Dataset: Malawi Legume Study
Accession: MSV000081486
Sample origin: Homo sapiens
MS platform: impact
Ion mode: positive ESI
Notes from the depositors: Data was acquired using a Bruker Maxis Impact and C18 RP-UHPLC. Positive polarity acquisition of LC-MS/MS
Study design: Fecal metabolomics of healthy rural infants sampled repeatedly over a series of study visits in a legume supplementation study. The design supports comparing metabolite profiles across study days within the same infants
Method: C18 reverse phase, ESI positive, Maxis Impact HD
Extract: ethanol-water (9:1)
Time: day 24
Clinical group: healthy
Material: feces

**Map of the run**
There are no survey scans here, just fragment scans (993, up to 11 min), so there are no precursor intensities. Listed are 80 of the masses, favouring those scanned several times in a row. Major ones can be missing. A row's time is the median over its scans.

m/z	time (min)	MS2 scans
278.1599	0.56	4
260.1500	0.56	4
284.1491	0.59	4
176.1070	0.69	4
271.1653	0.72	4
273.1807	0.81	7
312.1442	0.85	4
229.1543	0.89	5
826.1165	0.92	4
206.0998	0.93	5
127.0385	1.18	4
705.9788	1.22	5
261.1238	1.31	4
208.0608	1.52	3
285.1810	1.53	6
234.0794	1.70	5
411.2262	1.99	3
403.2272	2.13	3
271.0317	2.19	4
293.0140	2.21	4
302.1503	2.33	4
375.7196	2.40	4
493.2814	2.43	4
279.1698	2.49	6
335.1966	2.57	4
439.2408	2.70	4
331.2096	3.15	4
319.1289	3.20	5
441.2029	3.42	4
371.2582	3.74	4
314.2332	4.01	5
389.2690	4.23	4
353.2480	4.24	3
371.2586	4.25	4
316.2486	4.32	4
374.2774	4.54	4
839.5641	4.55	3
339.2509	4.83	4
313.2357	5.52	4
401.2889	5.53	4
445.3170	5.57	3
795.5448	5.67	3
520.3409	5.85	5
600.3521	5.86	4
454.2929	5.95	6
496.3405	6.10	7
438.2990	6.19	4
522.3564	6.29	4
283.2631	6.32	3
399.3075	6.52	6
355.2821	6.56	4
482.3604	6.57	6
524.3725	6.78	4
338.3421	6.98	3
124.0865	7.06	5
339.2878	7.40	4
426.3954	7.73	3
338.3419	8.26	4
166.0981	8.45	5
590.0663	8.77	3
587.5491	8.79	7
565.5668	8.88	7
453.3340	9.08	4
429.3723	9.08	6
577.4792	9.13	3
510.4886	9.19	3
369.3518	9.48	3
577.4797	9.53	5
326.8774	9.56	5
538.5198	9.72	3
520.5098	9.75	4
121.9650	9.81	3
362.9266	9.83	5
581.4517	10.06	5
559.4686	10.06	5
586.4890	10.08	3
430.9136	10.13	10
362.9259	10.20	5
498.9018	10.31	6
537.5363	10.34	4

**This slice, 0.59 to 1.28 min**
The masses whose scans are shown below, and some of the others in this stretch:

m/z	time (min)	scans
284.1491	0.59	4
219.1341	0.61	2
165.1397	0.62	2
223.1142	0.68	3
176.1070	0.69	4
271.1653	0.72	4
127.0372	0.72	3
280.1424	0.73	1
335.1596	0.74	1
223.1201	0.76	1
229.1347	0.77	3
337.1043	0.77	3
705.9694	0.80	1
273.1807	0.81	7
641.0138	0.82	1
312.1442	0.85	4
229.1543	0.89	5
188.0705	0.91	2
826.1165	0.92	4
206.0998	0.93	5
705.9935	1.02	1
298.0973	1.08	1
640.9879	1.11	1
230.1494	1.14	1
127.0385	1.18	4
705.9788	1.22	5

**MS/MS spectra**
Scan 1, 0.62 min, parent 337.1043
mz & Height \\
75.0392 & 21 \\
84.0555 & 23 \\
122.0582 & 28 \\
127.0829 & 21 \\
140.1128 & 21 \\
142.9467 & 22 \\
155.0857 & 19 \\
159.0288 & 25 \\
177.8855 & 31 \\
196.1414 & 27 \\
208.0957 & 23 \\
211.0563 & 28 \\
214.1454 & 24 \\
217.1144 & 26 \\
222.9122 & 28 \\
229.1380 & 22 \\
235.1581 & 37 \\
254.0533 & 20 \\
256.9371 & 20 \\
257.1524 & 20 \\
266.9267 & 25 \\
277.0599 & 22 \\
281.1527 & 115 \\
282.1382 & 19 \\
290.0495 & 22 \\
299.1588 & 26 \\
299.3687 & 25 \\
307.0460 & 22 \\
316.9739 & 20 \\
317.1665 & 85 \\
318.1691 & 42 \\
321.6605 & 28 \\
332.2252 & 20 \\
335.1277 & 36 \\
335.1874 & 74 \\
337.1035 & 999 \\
Ion formula probably C18H18NaO5+. Another ion of the same compound would help confirm this.

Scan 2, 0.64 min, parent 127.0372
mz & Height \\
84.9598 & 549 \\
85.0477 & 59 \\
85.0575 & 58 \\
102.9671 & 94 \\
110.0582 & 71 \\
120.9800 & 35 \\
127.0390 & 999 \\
Reads as inorganic or metal-containing ion.

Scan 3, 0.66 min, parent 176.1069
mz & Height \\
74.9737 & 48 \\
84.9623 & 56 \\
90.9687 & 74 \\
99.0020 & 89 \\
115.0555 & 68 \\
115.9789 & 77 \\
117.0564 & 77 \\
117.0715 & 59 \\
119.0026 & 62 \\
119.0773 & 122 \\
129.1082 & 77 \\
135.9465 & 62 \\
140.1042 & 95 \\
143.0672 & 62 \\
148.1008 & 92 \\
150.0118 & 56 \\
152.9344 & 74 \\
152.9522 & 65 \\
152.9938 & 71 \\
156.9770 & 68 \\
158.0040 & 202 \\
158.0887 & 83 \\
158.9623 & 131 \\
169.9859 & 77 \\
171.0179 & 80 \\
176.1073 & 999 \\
Ion formula probably C11H14NO+.

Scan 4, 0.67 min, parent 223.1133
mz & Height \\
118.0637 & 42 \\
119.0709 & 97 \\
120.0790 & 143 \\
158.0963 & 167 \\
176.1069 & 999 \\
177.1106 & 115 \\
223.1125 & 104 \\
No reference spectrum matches. No confident formula. Low-mass fragments fit 119.0709 C5H11O3+.

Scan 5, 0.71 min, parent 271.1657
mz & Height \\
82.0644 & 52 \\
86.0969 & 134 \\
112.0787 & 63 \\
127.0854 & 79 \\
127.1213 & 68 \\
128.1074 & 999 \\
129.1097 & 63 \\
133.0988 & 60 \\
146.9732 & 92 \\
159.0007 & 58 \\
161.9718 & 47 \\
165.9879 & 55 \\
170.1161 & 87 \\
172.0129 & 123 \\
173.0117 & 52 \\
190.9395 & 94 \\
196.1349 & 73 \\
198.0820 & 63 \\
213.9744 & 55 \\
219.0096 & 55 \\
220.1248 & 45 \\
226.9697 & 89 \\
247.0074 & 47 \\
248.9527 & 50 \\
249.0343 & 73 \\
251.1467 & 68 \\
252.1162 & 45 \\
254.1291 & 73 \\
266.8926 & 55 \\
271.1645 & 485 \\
Ion C13H23N2O4+, likely [M+H]+ of C13H22N2O4; structure open. This scan alone may not settle the call.
Fragment ions:
  82.0644: C5H8N+
  86.0969: C5H12N+
  127.0854: C6H11N2O+
  128.1074: C7H14NO+
  196.1349: C11H18NO2+ (C2H5NO2 lost)
  271.1645: precursor

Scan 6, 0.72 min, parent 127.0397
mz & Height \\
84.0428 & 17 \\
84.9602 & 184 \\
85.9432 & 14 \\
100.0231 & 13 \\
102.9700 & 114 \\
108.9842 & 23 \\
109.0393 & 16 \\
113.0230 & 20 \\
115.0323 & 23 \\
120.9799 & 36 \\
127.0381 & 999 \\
Ion formula probably C6H7O3+. This scan alone may not settle the call.

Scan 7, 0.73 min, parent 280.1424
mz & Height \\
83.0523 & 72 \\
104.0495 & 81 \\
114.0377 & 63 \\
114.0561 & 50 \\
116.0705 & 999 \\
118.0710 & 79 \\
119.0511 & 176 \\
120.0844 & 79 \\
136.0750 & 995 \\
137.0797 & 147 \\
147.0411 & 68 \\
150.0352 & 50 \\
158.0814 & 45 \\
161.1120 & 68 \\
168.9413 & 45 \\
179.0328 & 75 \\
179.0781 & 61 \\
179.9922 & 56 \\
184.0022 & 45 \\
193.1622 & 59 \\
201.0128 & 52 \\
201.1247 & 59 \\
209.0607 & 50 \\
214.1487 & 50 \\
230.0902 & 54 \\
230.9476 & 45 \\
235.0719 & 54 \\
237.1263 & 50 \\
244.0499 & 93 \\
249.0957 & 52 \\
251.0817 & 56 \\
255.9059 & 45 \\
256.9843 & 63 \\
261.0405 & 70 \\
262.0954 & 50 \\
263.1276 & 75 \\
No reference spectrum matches. No confident formula. Low-mass fragments fit 116.0705 C5H10NO2+, 104.0495 C7H6N+.

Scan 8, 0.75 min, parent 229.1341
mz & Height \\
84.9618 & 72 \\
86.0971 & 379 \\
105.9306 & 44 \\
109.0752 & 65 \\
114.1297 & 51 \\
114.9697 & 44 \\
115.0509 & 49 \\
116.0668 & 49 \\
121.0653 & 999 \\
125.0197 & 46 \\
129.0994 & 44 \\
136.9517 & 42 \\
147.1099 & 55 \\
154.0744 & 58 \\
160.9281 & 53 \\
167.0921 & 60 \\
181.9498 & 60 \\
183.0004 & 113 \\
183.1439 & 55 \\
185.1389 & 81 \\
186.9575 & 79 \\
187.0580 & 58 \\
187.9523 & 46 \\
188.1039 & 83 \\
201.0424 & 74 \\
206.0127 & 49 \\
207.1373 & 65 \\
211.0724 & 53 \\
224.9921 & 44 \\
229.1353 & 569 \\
Ion C14H17N2O+, likely [M+H]+ of C14H16N2O; structure open.
Fragment ions:
  86.0971: C5H12N+
  109.0752: C6H9N2+
  121.0653: C8H9O+
  229.1353: precursor
Ranked candidates for C14H16N2O [M+H]+:
  1-(4-methoxyphenyl)-N-(pyridin-2-ylmethyl)methanamine, COc1ccc(CNCc2ccccn2)cc1: 0.06
  1-(4-methoxyphenyl)-N-(pyridin-4-ylmethyl)methanamine, COc1ccc(CNCc2ccncc2)cc1: 0.04
  something else: 0.90

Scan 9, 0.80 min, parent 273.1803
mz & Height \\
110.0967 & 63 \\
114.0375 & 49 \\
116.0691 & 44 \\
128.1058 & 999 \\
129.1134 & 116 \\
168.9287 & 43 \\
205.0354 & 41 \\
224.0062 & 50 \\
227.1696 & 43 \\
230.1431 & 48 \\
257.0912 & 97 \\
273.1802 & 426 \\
Ion C13H25N2O4+, likely [M+H]+ of C13H24N2O4; structure open. This scan alone may not settle the call.
Fragment ions:
  110.0967: C7H12N+
  128.1058: C7H14NO+
  273.1802: precursor

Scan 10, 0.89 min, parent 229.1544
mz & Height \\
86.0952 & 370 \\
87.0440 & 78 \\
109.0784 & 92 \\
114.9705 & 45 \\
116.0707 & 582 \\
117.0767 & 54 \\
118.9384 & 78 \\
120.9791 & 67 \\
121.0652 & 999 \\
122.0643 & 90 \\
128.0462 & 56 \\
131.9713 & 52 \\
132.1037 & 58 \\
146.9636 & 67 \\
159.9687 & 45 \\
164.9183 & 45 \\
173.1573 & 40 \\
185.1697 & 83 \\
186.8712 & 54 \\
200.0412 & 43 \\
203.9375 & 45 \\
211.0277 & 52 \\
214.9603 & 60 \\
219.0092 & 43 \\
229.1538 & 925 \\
Ion C11H21N2O3+, likely [M+H]+ of C11H20N2O3; structure open.
Fragment ions:
  87.0440: C4H7O2+
  116.0707: C5H10NO2+
  121.0652: C8H9O+
  229.1538: precursor

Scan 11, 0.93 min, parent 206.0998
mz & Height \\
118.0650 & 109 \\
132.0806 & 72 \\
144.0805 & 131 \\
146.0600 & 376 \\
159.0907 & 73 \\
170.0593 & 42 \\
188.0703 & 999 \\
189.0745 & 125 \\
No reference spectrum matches. No confident formula. Low-mass fragments fit 144.0805 C10H10N+, 132.0806 C9H10N+, 118.0650 C8H8N+.

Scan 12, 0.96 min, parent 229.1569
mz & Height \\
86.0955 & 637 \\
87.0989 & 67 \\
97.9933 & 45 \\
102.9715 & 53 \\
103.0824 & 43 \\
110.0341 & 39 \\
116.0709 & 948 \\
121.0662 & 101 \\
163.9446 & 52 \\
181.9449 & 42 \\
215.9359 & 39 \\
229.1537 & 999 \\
Ion C11H21N2O3+, likely [M+H]+ of C11H20N2O3; structure open. Likely class: Carboxylic acids and derivatives. This scan alone may not settle the call.
Fragment ions:
  86.0955: C5H12N+
  116.0709: C5H10NO2+
  229.1537: precursor
Ranked candidates for C11H20N2O3 [M+H]+:
  H-Ile-Pro-OH, CCC(C)C(N)C(=O)N1CCCC1C(=O)O: 0.12
  Leucylproline, CC(C)CC(N)C(=O)N1CCCC1C(=O)O: 0.07
  something else: 0.81

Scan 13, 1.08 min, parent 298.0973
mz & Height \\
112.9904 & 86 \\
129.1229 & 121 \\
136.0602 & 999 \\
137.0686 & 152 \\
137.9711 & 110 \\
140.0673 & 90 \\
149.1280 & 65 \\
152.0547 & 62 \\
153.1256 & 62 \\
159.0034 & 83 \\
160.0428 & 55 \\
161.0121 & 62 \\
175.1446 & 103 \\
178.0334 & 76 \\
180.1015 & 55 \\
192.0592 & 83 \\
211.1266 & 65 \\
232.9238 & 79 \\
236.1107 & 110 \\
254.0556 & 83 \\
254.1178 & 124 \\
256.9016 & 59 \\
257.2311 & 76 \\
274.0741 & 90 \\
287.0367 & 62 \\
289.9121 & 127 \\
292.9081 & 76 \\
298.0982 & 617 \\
Tentatively 5'-methylthioadenosine, CSCC1OC(n2cnc3c(N)ncnc32)C(O)C1O (C11H15N5O3S, [M+H]+). This scan alone may not settle the call.
Fragment ions:
  160.0428: C6H10NO2S+
  178.0334: C9H8NOS+
  192.0592: C9H10N3S+
  298.0982: precursor
Ranked candidates for C11H15N5O3S [M+H]+:
  5'-methylthioadenosine, CSCC1OC(n2cnc3c(N)ncnc32)C(O)C1O: 0.61
  CSC1C(O)C(CO)OC1n1cnc2c(N)ncnc21: 0.04
  CC1(n2cnc3c(N)ncnc32)OC(CO)C(O)C1S: 0.04
  something else: 0.31

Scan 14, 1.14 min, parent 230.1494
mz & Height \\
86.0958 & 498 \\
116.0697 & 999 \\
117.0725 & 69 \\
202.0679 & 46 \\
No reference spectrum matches. Formula candidates: C10H20N3O3+, score 0.14. Low-mass fragments fit 116.0697 C5H10NO2+, 86.0958 C5H12N+. Often a marker: 86.0958 (leucine or isoleucine immonium); isomers are possible.

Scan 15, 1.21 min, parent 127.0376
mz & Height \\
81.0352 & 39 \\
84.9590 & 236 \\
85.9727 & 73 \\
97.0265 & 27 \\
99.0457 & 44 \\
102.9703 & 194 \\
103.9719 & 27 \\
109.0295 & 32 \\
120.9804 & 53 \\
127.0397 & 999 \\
Reads as inorganic or metal-containing ion.

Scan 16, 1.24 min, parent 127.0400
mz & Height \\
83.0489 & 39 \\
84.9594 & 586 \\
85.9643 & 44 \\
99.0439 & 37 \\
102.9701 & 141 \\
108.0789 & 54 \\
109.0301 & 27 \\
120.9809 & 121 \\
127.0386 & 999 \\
Ion formula probably C6H7O3+.

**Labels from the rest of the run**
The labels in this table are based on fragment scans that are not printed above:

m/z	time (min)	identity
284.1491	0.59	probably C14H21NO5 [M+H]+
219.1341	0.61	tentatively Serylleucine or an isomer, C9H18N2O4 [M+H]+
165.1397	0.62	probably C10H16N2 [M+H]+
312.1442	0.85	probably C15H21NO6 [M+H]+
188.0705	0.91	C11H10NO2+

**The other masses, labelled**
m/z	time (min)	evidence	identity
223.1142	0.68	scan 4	unknown
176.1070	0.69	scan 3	tentatively C11H14NO+
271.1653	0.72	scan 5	probably C13H22N2O4 [M+H]+
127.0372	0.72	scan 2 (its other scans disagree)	probably an inorganic or metal-containing ion
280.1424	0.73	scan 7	unknown
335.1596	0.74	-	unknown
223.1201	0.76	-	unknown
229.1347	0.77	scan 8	probably C14H16N2O [M+H]+
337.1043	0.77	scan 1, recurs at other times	tentatively C18H18NaO5+ (perhaps background, or a peak's tail)
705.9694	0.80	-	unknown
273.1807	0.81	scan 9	probably C13H24N2O4 [M+H]+
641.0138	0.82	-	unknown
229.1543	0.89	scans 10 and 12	probably C11H20N2O3 [M+H]+
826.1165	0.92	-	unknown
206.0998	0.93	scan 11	unknown
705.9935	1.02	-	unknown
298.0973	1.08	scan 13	tentatively 5'-methylthioadenosine, C11H15N5O3S [M+H]+
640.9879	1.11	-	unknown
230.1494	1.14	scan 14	unknown
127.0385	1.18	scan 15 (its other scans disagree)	probably an inorganic or metal-containing ion
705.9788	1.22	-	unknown